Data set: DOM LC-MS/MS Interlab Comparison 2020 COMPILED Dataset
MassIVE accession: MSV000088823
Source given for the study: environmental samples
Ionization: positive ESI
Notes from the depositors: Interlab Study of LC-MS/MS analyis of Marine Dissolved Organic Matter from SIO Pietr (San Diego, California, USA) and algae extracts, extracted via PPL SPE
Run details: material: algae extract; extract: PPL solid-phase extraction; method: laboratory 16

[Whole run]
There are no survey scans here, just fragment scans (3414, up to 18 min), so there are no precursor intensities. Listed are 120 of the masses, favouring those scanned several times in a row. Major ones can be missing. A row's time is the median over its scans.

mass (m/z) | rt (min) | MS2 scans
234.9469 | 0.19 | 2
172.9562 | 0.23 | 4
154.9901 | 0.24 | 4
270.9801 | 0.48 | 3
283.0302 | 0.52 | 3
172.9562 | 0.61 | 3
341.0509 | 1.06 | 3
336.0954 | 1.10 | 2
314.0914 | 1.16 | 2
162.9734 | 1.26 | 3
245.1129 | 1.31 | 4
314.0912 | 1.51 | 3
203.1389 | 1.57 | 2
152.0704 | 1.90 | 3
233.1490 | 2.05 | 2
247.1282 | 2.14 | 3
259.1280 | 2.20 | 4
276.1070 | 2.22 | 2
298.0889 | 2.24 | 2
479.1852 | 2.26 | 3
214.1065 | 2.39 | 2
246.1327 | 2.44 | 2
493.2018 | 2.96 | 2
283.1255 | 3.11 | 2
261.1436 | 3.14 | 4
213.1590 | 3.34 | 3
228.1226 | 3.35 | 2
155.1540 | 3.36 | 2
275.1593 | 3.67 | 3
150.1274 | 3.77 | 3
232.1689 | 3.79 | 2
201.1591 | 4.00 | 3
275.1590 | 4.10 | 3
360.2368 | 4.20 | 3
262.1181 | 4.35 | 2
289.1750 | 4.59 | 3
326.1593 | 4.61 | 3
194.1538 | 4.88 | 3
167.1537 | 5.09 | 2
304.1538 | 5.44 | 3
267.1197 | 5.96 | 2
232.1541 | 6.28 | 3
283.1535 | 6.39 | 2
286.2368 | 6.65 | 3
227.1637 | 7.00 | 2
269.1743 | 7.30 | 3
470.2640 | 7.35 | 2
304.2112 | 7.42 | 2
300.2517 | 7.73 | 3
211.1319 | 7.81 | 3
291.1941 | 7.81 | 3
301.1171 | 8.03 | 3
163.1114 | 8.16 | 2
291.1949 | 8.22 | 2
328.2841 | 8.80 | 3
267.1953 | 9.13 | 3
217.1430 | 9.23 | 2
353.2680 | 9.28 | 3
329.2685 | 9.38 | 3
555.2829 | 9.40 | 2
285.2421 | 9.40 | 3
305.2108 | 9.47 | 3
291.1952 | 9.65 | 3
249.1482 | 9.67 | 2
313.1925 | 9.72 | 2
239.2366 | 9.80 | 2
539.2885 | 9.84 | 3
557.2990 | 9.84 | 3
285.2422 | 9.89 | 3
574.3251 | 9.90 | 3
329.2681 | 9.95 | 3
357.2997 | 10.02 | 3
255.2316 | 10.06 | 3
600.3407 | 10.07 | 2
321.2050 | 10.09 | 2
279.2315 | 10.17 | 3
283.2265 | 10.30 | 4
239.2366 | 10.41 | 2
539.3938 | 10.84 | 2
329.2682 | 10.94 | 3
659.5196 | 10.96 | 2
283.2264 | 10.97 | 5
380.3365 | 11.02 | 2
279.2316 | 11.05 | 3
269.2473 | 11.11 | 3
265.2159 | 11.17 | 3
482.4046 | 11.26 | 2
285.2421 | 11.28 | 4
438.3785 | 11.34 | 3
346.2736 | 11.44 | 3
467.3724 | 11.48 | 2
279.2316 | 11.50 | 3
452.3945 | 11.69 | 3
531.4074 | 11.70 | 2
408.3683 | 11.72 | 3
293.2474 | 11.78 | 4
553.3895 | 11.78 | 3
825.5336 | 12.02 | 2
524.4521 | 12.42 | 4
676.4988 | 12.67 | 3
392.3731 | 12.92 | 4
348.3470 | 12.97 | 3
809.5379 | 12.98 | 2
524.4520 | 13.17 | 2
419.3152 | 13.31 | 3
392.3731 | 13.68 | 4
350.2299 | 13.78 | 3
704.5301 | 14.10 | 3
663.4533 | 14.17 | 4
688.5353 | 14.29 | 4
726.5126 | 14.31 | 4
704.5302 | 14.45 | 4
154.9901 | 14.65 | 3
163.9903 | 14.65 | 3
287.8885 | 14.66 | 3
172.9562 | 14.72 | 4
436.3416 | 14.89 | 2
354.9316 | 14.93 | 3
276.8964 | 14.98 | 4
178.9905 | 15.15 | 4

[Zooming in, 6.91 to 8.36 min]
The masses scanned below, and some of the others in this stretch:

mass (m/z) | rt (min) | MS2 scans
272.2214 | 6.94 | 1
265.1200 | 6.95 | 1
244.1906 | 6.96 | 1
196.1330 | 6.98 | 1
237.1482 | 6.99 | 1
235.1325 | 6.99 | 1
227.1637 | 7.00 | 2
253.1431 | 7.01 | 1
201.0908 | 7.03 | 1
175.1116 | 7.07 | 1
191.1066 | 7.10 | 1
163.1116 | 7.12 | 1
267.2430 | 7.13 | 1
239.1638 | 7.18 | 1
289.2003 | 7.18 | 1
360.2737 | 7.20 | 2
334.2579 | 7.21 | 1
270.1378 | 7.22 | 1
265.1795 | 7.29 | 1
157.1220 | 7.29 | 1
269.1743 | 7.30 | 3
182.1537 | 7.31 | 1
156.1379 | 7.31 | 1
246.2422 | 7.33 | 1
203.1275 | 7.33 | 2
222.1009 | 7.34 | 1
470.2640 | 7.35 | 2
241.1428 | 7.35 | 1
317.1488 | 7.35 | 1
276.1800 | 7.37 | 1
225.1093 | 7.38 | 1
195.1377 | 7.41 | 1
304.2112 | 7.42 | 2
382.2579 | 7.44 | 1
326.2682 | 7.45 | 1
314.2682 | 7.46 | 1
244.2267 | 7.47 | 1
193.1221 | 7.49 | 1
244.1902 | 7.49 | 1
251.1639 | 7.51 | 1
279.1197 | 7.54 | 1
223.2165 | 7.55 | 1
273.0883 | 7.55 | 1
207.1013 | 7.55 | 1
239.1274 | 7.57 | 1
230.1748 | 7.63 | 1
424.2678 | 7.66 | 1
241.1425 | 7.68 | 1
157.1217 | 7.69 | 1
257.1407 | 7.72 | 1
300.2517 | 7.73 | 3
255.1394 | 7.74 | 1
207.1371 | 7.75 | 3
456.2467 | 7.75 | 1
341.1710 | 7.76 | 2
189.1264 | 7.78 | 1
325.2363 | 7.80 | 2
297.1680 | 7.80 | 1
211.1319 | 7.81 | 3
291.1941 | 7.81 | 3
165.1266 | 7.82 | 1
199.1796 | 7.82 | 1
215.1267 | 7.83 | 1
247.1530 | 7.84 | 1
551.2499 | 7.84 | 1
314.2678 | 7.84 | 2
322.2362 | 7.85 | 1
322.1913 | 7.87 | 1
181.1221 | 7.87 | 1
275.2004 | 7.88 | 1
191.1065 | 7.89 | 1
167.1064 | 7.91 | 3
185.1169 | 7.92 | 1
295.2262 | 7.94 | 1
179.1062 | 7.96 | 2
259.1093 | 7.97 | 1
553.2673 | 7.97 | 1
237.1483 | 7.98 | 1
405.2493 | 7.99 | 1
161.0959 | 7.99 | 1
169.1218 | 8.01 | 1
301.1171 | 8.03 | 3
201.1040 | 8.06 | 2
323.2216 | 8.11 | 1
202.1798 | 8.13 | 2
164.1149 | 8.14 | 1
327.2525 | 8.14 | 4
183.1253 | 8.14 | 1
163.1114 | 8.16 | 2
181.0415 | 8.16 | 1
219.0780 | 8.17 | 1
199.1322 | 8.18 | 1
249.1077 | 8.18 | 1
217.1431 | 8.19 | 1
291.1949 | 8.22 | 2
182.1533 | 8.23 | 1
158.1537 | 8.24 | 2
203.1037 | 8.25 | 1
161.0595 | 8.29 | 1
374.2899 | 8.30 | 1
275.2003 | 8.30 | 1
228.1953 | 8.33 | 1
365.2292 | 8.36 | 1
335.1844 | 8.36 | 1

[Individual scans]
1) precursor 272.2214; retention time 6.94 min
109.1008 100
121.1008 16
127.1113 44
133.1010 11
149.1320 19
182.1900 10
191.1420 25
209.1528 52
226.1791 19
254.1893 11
Likely formula C15H26O3 ([M+NH4]+, ion C15H30NO3+).
Peak assignments:
m/z 226.1791 C13H24NO2+
m/z 209.1528 C13H21O2+
m/z 191.1420 C13H19O+
m/z 182.1900 C12H24N+
m/z 149.1320 C11H17+
m/z 133.1010 C10H13+
m/z 127.1113 C8H15O+
m/z 121.1008 C9H13+
m/z 109.1008 C8H13+

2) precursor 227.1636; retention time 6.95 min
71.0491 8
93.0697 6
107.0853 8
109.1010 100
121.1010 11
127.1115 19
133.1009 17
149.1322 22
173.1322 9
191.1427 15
Likely formula C13H22O3 ([M+H]+, ion C13H23O3+).
Peak assignments:
m/z 191.1427 C13H19O+
m/z 173.1322 C13H17+
m/z 149.1322 C11H17+
m/z 133.1009 C10H13+
m/z 127.1115 C8H15O+
m/z 121.1010 C9H13+
m/z 109.1010 C8H13+
m/z 107.0853 C8H11+
m/z 93.0697 C7H9+
m/z 71.0491 C4H7O+

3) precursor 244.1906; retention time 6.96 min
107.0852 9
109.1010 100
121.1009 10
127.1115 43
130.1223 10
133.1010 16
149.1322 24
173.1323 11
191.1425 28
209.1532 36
Comes out with scan 2, and together they fit one molecule, C13H22O3, as [M+H]+ there and [M+NH4]+ here. That would make the ion C13H26NO3+.
Peak assignments:
m/z 209.1532 C13H21O2+
m/z 191.1425 C13H19O+
m/z 173.1323 C13H17+
m/z 149.1322 C11H17+
m/z 133.1010 C10H13+
m/z 127.1115 C8H15O+
m/z 121.1009 C9H13+
m/z 109.1010 C8H13+
m/z 107.0852 C8H11+

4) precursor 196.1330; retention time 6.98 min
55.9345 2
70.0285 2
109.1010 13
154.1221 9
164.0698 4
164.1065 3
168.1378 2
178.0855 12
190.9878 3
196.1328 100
Ion formula C11H18NO2+; adduct and structure open.
Peak assignments:
m/z 196.1328 C11H18NO2+ (precursor)
m/z 168.1378 C10H18NO+
m/z 164.1065 C10H14NO+
m/z 154.1221 C9H16NO+
m/z 109.1010 C8H13+
m/z 70.0285 C3H4NO+

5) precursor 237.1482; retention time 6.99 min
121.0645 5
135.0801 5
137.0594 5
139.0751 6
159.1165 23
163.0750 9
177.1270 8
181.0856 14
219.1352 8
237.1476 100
Likely formula C14H20O3 ([M+H]+, ion C14H21O3+).
Peak assignments:
m/z 237.1476 C14H21O3+ (precursor)
m/z 181.0856 C10H13O3+
m/z 177.1270 C12H17O+
m/z 163.0750 C10H11O2+
m/z 159.1165 C12H15+
m/z 139.0751 C8H11O2+
m/z 137.0594 C8H9O2+
m/z 135.0801 C9H11O+
m/z 121.0645 C8H9O+

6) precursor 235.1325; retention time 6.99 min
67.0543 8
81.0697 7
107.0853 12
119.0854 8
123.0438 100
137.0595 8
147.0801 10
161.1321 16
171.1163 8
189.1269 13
Ion formula C14H19O3+; adduct and structure open.
Peak assignments:
m/z 189.1269 C13H17O+
m/z 171.1163 C13H15+
m/z 161.1321 C12H17+
m/z 147.0801 C10H11O+
m/z 137.0595 C8H9O2+
m/z 123.0438 C7H7O2+
m/z 119.0854 C9H11+
m/z 107.0853 C8H11+
m/z 81.0697 C6H9+
m/z 67.0543 C5H7+

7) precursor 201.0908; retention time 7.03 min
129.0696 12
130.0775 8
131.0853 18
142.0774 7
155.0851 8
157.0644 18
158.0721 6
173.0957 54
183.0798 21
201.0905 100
Ion formula C13H13O2+; adduct and structure open.
Peak assignments:
m/z 201.0905 C13H13O2+ (precursor)
m/z 183.0798 C13H11O+
m/z 173.0957 C12H13O+
m/z 158.0721 C11H10O+•
m/z 157.0644 C11H9O+
m/z 155.0851 C12H11+
m/z 142.0774 C11H10+•
m/z 131.0853 C10H11+
m/z 130.0775 C10H10+•
m/z 129.0696 C10H9+

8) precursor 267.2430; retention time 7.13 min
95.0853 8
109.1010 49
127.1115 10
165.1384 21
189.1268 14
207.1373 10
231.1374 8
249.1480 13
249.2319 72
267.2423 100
Ion formula C16H31N2O+; adduct and structure open.
Peak assignments:
m/z 267.2423 C16H31N2O+ (precursor)
m/z 249.2319 C16H29N2+
m/z 165.1384 C10H17N2+
m/z 127.1115 C8H15O+
m/z 109.1010 C8H13+
m/z 95.0853 C7H11+

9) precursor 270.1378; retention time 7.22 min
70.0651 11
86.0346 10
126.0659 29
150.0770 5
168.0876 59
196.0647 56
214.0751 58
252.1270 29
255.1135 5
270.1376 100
Likely formula C11H19N5OS ([M+H]+, ion C11H20N5OS+). Class: Triazines.
Ranked candidates for C11H19N5OS [M+H]+:
CS(=O)c1nc(NC2CC2)nc(NC(C)(C)C)n1: 0.49
other: 0.51
Peak assignments:
m/z 270.1376 C11H20N5OS+ (precursor)
m/z 252.1270 C11H18N5S+
m/z 214.0751 C7H12N5OS+
m/z 196.0647 C7H10N5S+
m/z 168.0876 C6H10N5O+
m/z 150.0770 C6H8N5+
m/z 126.0659 C5H8N3O+
m/z 70.0651 C4H8N+

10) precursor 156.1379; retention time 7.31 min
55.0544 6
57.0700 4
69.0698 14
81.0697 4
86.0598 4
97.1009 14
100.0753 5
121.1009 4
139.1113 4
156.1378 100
Ion formula C9H18NO+; adduct and structure open.
Peak assignments:
m/z 156.1378 C9H18NO+ (precursor)
m/z 139.1113 C9H15O+
m/z 121.1009 C9H13+
m/z 100.0753 C5H10NO+
m/z 97.1009 C7H13+
m/z 86.0598 C4H8NO+
m/z 81.0697 C6H9+
m/z 69.0698 C5H9+
m/z 57.0700 C4H9+
m/z 55.0544 C4H7+

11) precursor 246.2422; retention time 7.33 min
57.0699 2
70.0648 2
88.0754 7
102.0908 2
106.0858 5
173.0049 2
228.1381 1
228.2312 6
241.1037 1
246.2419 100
Ion formula C14H32NO2+; adduct and structure open.
Peak assignments:
m/z 246.2419 C14H32NO2+ (precursor)
m/z 228.2312 C14H30NO+
m/z 57.0699 C4H9+

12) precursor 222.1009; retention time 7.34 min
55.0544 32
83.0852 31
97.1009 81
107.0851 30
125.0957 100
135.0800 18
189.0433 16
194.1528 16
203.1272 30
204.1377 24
By mass alone: 83.0852 C6H11+, 55.0544 C4H7+.

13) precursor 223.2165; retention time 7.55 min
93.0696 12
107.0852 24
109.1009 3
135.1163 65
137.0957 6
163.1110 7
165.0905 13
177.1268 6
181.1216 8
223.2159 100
Likely formula C14H26N2 ([M+H]+, ion C14H27N2+).
Peak assignments:
m/z 223.2159 C14H27N2+ (precursor)
m/z 135.1163 C10H15+
m/z 109.1009 C8H13+
m/z 107.0852 C8H11+
m/z 93.0696 C7H9+

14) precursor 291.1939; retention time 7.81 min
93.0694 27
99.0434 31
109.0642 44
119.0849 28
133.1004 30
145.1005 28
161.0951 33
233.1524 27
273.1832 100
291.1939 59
Ion formula C18H27O3+; adduct and structure open.
Peak assignments:
m/z 291.1939 C18H27O3+ (precursor)
m/z 233.1524 C15H21O2+
m/z 161.0951 C11H13O+
m/z 145.1005 C11H13+
m/z 133.1004 C10H13+
m/z 119.0849 C9H11+
m/z 109.0642 C7H9O+
m/z 99.0434 C5H7O2+
m/z 93.0694 C7H9+

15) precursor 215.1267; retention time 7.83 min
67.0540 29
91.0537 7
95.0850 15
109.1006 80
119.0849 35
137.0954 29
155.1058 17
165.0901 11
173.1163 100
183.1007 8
Likely formula C11H18O4 ([M+H]+, ion C11H19O4+).
Peak assignments:
m/z 183.1007 C10H15O3+
m/z 173.1163 C9H17O3+
m/z 165.0901 C10H13O2+
m/z 155.1058 C9H15O2+
m/z 137.0954 C9H13O+
m/z 119.0849 C9H11+
m/z 109.1006 C8H13+
m/z 95.0850 C7H11+
m/z 91.0537 C7H7+
m/z 67.0540 C5H7+

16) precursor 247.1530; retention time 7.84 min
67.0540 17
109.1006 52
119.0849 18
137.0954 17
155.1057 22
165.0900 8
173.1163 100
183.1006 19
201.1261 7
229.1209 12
Tentatively dimethyl 2-hydroxydecanedioate, COC(=O)CCCCCCCC(O)C(=O)OC or a related isomer (C12H22O5, [M+H]+).
Ranked candidates for C12H22O5 [M+H]+:
dimethyl 2-hydroxydecanedioate, COC(=O)CCCCCCCC(O)C(=O)OC: 0.24
other: 0.76
Peak assignments:
m/z 183.1006 C10H15O3+
m/z 173.1163 C9H17O3+
m/z 165.0900 C10H13O2+
m/z 155.1057 C9H15O2+
m/z 137.0954 C9H13O+
m/z 119.0849 C9H11+
m/z 109.1006 C8H13+
m/z 67.0540 C5H7+

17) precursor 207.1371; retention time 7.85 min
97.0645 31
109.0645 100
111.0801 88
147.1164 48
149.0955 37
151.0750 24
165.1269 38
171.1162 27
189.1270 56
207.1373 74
Ion formula C13H19O2+; adduct and structure open.
Peak assignments:
m/z 207.1373 C13H19O2+ (precursor)
m/z 189.1270 C13H17O+
m/z 171.1162 C13H15+
m/z 165.1269 C11H17O+
m/z 151.0750 C9H11O2+
m/z 149.0955 C10H13O+
m/z 147.1164 C11H15+
m/z 111.0801 C7H11O+
m/z 109.0645 C7H9O+
m/z 97.0645 C6H9O+

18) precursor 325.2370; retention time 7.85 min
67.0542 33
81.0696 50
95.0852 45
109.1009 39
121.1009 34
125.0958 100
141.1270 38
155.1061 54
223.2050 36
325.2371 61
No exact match. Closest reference: MG 16:1 ([M+H-H2O]+ 311.2581), shifted by +13.9793 (+O -H2). Ion formula C19H33O4+. The formula is firmer than the structure.
Peak assignments:
m/z 325.2371 C19H33O4+ (precursor)
m/z 155.1061 C9H15O2+
m/z 141.1270 C9H17O+
m/z 125.0958 C8H13O+
m/z 121.1009 C9H13+
m/z 109.1009 C8H13+
m/z 95.0852 C7H11+
m/z 81.0696 C6H9+
m/z 67.0542 C5H7+

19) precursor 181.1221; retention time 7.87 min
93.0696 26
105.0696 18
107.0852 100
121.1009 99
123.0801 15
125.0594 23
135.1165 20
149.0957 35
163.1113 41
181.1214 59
Ion formula C11H17O2+; adduct and structure open.
Peak assignments:
m/z 181.1214 C11H17O2+ (precursor)
m/z 163.1113 C11H15O+
m/z 149.0957 C10H13O+
m/z 135.1165 C10H15+
m/z 125.0594 C7H9O2+
m/z 123.0801 C8H11O+
m/z 121.1009 C9H13+
m/z 107.0852 C8H11+
m/z 105.0696 C8H9+
m/z 93.0696 C7H9+

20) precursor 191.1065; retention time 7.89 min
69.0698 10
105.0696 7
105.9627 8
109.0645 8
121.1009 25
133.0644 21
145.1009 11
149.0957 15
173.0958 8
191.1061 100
Ion formula C12H15O2+; adduct and structure open.
Peak assignments:
m/z 191.1061 C12H15O2+ (precursor)
m/z 173.0958 C12H13O+
m/z 149.0957 C10H13O+
m/z 145.1009 C11H13+
m/z 133.0644 C9H9O+
m/z 121.1009 C9H13+
m/z 109.0645 C7H9O+
m/z 105.0696 C8H9+
m/z 69.0698 C5H9+

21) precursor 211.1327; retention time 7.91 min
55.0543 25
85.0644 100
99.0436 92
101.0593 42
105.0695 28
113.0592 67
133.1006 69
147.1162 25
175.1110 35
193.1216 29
Ion formula C12H19O3+; adduct and structure open.
Peak assignments:
m/z 193.1216 C12H17O2+
m/z 175.1110 C12H15O+
m/z 147.1162 C11H15+
m/z 133.1006 C10H13+
m/z 113.0592 C6H9O2+
m/z 105.0695 C8H9+
m/z 101.0593 C5H9O2+
m/z 99.0436 C5H7O2+
m/z 85.0644 C5H9O+
m/z 55.0543 C4H7+

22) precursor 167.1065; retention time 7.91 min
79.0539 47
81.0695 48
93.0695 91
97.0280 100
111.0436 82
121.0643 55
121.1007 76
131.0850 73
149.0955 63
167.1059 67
Ion formula C10H15O2+; adduct and structure open.
Peak assignments:
m/z 167.1059 C10H15O2+ (precursor)
m/z 149.0955 C10H13O+
m/z 131.0850 C10H11+
m/z 121.1007 C9H13+
m/z 121.0643 C8H9O+
m/z 111.0436 C6H7O2+
m/z 97.0280 C5H5O2+
m/z 93.0695 C7H9+
m/z 81.0695 C6H9+
m/z 79.0539 C6H7+

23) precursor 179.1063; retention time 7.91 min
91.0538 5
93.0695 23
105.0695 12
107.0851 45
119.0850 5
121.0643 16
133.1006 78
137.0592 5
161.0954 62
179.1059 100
Ion formula C11H15O2+; adduct and structure open.
Peak assignments:
m/z 179.1059 C11H15O2+ (precursor)
m/z 161.0954 C11H13O+
m/z 137.0592 C8H9O2+
m/z 133.1006 C10H13+
m/z 121.0643 C8H9O+
m/z 119.0850 C9H11+
m/z 107.0851 C8H11+
m/z 105.0695 C8H9+
m/z 93.0695 C7H9+
m/z 91.0538 C7H7+

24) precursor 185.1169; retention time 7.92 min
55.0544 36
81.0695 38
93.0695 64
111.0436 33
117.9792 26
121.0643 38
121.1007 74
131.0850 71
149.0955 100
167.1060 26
Likely formula C10H16O3 ([M+H]+, ion C10H17O3+).
Peak assignments:
m/z 167.1060 C10H15O2+
m/z 149.0955 C10H13O+
m/z 131.0850 C10H11+
m/z 121.1007 C9H13+
m/z 121.0643 C8H9O+
m/z 111.0436 C6H7O2+
m/z 93.0695 C7H9+
m/z 81.0695 C6H9+
m/z 55.0544 C4H7+

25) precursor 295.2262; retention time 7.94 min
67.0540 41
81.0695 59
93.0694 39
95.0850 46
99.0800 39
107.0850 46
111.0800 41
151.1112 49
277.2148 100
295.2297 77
[M+H]+ of FA 18:3;O, C18H30O3; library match, given at the level the spectrum supports. Class: fatty acid.
Peak assignments:
m/z 277.2148 C18H29O2+
m/z 151.1112 C10H15O+
m/z 107.0850 C8H11+
m/z 99.0800 C6H11O+
m/z 95.0850 C7H11+
m/z 93.0694 C7H9+
m/z 81.0695 C6H9+
m/z 67.0540 C5H7+

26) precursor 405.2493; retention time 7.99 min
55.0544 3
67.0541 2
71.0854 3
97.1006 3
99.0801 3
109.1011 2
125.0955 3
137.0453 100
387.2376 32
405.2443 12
Likely formula C21H32N4O4 ([M+H]+, ion C21H33N4O4+).
Ranked candidates for C21H32N4O4 [M+H]+:
O=C(O)CCCCCCCCCCCCCCC(=O)n1cnc2c(=O)[nH]cnc21 (in silico): 0.07
CCCCCCC(C(=O)CCCCCCCC(=O)O)n1cnc2c(=O)[nH]cnc21 (in silico): 0.03
other: 0.90
Peak assignments:
m/z 405.2443 C21H33N4O4+ (precursor)
m/z 387.2376 C21H31N4O3+
m/z 137.0453 C5H5N4O+

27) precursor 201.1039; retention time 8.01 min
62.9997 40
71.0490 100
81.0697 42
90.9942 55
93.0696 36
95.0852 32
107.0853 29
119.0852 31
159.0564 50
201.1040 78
Ion formula probably C11H18ClO+.
Peak assignments:
m/z 201.1040 C11H18ClO+ (precursor)
m/z 159.0564 C8H12ClO+
m/z 119.0852 C9H11+
m/z 107.0853 C8H11+
m/z 95.0852 C7H11+
m/z 93.0696 C7H9+
m/z 90.9942 C3H4ClO+
m/z 81.0697 C6H9+
m/z 71.0490 C4H7O+
m/z 62.9997 C2H4Cl+

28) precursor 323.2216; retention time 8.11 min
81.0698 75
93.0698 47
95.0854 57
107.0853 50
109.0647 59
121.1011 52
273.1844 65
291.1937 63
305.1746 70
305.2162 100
By mass alone: 121.1011 C9H13+, 109.0647 C7H9O+, 107.0853 C8H11+, 95.0854 C7H11+, 93.0698 C7H9+, 81.0698 C6H9+.

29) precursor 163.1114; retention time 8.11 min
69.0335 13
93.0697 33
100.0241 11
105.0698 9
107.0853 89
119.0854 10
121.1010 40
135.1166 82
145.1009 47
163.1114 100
Ion formula C11H15O+; adduct and structure open.
Peak assignments:
m/z 163.1114 C11H15O+ (precursor)
m/z 145.1009 C11H13+
m/z 135.1166 C10H15+
m/z 121.1010 C9H13+
m/z 119.0854 C9H11+
m/z 107.0853 C8H11+
m/z 105.0698 C8H9+
m/z 93.0697 C7H9+
m/z 69.0335 C4H5O+

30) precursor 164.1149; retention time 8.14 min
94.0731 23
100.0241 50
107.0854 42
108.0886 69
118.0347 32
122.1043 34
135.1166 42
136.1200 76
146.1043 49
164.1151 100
Ion formula C11H15O+; adduct and structure open. The selected precursor is its M+1 isotope peak.

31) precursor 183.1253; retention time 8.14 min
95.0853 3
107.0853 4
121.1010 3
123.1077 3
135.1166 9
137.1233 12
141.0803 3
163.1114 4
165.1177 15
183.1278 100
By mass alone: 135.1166 C10H15+, 121.1010 C9H13+, 107.0853 C8H11+.

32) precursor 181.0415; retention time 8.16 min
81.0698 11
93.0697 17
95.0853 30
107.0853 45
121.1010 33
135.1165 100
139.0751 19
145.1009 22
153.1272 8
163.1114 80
By mass alone: 93.0697 C7H9+, 81.0698 C6H9+.

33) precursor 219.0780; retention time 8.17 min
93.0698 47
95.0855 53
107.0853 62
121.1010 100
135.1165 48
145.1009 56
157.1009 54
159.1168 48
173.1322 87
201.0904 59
Ion formula probably C11H16KO2+. Another ion of the same compound would help confirm this.
Peak assignments:
m/z 145.1009 C11H13+
m/z 135.1165 C10H15+
m/z 121.1010 C9H13+
m/z 107.0853 C8H11+
m/z 95.0855 C7H11+
m/z 93.0698 C7H9+

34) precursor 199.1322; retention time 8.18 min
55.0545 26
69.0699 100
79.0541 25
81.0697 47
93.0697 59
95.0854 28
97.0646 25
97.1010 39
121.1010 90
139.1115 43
Ion formula C11H19O3+; adduct and structure open.
Peak assignments:
m/z 139.1115 C9H15O+
m/z 121.1010 C9H13+
m/z 97.1010 C7H13+
m/z 97.0646 C6H9O+
m/z 95.0854 C7H11+
m/z 93.0697 C7H9+
m/z 81.0697 C6H9+
m/z 79.0541 C6H7+
m/z 69.0699 C5H9+
m/z 55.0545 C4H7+

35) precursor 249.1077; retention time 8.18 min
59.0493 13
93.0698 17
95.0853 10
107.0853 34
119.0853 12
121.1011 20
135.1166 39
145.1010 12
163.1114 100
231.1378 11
Ion formula probably C9H17N2O6+. The call may need more than this one scan.

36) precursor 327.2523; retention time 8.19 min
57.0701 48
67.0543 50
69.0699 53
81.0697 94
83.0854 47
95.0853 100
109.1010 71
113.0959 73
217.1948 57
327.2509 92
Ion formula C19H35O4+; adduct and structure open.
Peak assignments:
m/z 327.2509 C19H35O4+ (precursor)
m/z 217.1948 C16H25+
m/z 113.0959 C7H13O+
m/z 109.1010 C8H13+
m/z 95.0853 C7H11+
m/z 83.0854 C6H11+
m/z 81.0697 C6H9+
m/z 69.0699 C5H9+
m/z 67.0543 C5H7+
m/z 57.0701 C4H9+

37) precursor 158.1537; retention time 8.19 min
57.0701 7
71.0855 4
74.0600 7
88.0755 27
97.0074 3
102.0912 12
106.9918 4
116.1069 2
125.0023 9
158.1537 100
Likely formula C9H19NO ([M+H]+, ion C9H20NO+).
Ranked candidates for C9H19NO [M+H]+:
Nonanamide, CCCCCCCCC(N)=O: 0.32
other: 0.68
Peak assignments:
m/z 158.1537 C9H20NO+ (precursor)
m/z 116.1069 C6H14NO+
m/z 102.0912 C5H12NO+
m/z 88.0755 C4H10NO+
m/z 74.0600 C3H8NO+
m/z 71.0855 C5H11+
m/z 57.0701 C4H9+

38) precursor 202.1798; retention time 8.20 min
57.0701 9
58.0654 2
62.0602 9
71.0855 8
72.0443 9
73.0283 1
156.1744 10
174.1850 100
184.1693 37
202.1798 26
Likely formula C11H23NO2 ([M+H]+, ion C11H24NO2+). Class: Carboxylic acids and derivatives.
Ranked candidates for C11H23NO2 [M+H]+:
CCCCCCCCN(C=O)CCO (in silico): 0.19
other: 0.81
Peak assignments:
m/z 202.1798 C11H24NO2+ (precursor)
m/z 184.1693 C11H22NO+
m/z 174.1850 C10H24NO+
m/z 156.1744 C10H22N+
m/z 72.0443 C3H6NO+
m/z 71.0855 C5H11+
m/z 62.0602 C2H8NO+
m/z 57.0701 C4H9+

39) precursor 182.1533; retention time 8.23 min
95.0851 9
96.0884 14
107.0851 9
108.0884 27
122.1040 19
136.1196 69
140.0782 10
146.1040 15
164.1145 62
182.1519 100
By mass alone: 107.0851 C8H11+, 95.0851 C7H11+.

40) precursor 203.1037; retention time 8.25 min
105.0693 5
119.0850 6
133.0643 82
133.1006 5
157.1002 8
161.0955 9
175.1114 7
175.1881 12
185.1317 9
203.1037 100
Ion formula probably C11H16NaO2+. The call may need more than this one scan.
Peak assignments:
m/z 203.1037 C11H16NaO2+ (precursor)
m/z 161.0955 C11H13O+
m/z 133.1006 C10H13+
m/z 133.0643 C9H9O+
m/z 119.0850 C9H11+
m/z 105.0693 C8H9+

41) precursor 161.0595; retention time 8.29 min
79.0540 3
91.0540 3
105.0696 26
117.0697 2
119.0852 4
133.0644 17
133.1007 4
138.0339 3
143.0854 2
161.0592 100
Ion formula C10H9O2+; adduct and structure open.
Ranked candidates:
2-Methoxycinnamic acid, COc1ccccc1C=CC(=O)O as [M+H-H2O]+: 0.35
6-Methylcoumarin, Cc1ccc2oc(=O)ccc2c1 as [M+H]+: 0.03
other: 0.62
Peak assignments:
m/z 161.0592 C10H9O2+ (precursor)
m/z 133.0644 C9H9O+
m/z 117.0697 C9H9+
m/z 105.0696 C8H9+
m/z 91.0540 C7H7+
m/z 79.0540 C6H7+

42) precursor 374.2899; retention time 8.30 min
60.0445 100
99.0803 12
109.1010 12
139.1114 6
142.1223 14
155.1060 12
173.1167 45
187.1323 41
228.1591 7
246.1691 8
Ion formula probably C20H40NO5+.
Peak assignments:
m/z 246.1691 C12H24NO4+
m/z 228.1591 C12H22NO3+
m/z 187.1323 C10H19O3+
m/z 173.1167 C9H17O3+
m/z 155.1060 C9H15O2+
m/z 142.1223 C8H16NO+
m/z 139.1114 C9H15O+
m/z 109.1010 C8H13+
m/z 99.0803 C6H11O+
m/z 60.0445 C2H6NO+

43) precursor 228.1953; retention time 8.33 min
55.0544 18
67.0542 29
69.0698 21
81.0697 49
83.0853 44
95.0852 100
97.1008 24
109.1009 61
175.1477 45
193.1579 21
Ion formula C13H26NO2+; adduct and structure open. Class: Fatty Acyls.
Peak assignments:
m/z 193.1579 C13H21O+
m/z 175.1477 C13H19+
m/z 109.1009 C8H13+
m/z 97.1008 C7H13+
m/z 95.0852 C7H11+
m/z 83.0853 C6H11+
m/z 81.0697 C6H9+
m/z 69.0698 C5H9+
m/z 67.0542 C5H7+
m/z 55.0544 C4H7+

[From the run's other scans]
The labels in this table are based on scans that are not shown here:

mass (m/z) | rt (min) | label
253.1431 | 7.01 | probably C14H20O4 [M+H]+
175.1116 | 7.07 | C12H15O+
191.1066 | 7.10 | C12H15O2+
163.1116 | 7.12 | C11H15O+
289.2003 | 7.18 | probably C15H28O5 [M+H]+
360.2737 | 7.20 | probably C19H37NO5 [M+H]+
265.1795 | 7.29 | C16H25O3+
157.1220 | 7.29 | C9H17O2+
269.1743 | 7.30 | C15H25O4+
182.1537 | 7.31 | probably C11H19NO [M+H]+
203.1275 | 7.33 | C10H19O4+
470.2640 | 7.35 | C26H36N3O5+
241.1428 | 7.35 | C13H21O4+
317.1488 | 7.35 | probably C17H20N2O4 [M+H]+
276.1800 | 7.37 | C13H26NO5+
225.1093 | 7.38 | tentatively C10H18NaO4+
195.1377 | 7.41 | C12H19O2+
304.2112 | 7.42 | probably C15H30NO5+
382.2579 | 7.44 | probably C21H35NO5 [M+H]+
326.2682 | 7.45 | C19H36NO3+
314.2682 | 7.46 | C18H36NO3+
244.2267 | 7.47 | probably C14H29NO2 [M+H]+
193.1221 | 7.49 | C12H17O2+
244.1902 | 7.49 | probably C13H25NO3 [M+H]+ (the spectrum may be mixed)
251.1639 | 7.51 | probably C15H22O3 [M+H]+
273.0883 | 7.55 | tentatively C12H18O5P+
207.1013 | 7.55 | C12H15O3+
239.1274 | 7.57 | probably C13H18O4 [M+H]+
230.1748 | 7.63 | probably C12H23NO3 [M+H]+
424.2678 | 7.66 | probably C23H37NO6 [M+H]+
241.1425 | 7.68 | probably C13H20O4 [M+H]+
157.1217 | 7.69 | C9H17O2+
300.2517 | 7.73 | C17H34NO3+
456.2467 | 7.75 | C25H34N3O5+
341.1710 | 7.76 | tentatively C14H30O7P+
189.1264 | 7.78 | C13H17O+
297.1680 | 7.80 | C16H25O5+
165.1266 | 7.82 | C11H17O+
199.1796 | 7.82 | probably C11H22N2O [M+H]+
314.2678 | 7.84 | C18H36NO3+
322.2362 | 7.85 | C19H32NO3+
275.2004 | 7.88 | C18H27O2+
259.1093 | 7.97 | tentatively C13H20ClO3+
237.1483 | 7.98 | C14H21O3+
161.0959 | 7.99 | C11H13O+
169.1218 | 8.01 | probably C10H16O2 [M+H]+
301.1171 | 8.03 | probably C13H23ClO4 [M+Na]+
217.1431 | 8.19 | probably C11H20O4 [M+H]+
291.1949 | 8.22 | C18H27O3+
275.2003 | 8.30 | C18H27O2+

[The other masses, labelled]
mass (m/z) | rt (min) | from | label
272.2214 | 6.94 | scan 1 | probably C15H26O3 [M+NH4]+
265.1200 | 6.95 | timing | probably [M+K]+ of the molecule that gives 227.1637 (C13H22O3)
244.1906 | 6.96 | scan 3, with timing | probably [M+NH4]+ of the molecule that gives 227.1637 (C13H22O3)
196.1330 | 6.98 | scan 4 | C11H18NO2+
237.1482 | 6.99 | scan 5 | probably C14H20O3 [M+H]+
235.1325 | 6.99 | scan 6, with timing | probably [M+H-H2O]+ of the molecule that gives 253.1431 (C14H20O4)
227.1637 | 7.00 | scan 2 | probably C13H22O3 [M+H]+
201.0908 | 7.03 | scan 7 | C13H13O2+
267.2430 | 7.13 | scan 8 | C16H31N2O+
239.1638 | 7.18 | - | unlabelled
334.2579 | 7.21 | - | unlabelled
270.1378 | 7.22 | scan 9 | probably C11H19N5OS [M+H]+
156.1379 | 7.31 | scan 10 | C9H18NO+
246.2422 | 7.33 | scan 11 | C14H32NO2+
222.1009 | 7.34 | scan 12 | unlabelled
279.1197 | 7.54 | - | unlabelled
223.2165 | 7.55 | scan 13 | probably C14H26N2 [M+H]+
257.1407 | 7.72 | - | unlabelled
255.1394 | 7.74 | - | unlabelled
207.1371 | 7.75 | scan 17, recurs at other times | C13H19O2+ (perhaps background, or a peak's tail)
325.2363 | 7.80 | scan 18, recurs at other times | C19H33O4+ (perhaps background, or a peak's tail)
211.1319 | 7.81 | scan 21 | C12H19O3+
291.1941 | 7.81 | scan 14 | C18H27O3+
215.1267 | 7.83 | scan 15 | probably C11H18O4 [M+H]+
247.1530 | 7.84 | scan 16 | tentatively dimethyl 2-hydroxydecanedioate or an isomer, C12H22O5 [M+H]+
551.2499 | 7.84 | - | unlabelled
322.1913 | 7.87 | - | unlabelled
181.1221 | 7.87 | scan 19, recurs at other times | C11H17O2+ (perhaps background, or a peak's tail)
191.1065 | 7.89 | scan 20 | C12H15O2+
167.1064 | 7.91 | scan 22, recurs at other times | C10H15O2+ (perhaps background, or a peak's tail)
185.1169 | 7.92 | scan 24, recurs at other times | probably C10H16O3 [M+H]+ (perhaps background, or a peak's tail)
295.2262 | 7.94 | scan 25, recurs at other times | putatively FA 18:3;O, C18H30O3 [M+H]+ (perhaps background, or a peak's tail)
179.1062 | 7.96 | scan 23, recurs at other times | C11H15O2+ (perhaps background, or a peak's tail)
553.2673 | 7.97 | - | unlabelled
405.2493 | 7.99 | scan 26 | probably C21H32N4O4 [M+H]+
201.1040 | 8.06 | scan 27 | tentatively C11H18ClO+
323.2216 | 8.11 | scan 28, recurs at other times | unlabelled (perhaps background, or a peak's tail)
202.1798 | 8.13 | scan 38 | probably C11H23NO2 [M+H]+
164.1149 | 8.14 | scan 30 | perhaps an isotope peak of C11H15O+
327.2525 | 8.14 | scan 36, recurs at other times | C19H35O4+ (perhaps background, or a peak's tail)
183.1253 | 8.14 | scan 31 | unlabelled
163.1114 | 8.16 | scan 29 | C11H15O+
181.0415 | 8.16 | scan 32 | unlabelled
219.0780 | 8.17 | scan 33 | tentatively C11H16KO2+
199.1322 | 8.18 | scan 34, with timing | probably [M+H-H2O]+ of the molecule that gives 217.1431 (C11H20O4)
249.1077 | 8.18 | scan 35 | tentatively C9H17N2O6+
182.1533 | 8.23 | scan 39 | unlabelled
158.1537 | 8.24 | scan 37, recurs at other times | probably C9H19NO [M+H]+ (perhaps background, or a peak's tail)
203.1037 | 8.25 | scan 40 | tentatively C11H16NaO2+
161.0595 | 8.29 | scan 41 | C10H9O2+
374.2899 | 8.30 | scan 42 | tentatively C20H40NO5+
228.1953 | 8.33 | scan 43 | C13H26NO2+
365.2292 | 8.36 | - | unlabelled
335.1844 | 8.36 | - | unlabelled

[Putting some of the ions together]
- At 7.00 min, 3 masses probably come from one molecule, C13H22O3: 227.1637 [M+H]+, 244.1906 [M+NH4]+ and 265.1200 [M+K]+.
- At 7.01 min, 2 masses probably come from one molecule, C14H20O4: 253.1431 [M+H]+ and 235.1325 [M+H-H2O]+.
- At 8.19 min, 2 masses probably come from one molecule, C11H20O4: 217.1431 [M+H]+ and 199.1322 [M+H-H2O]+.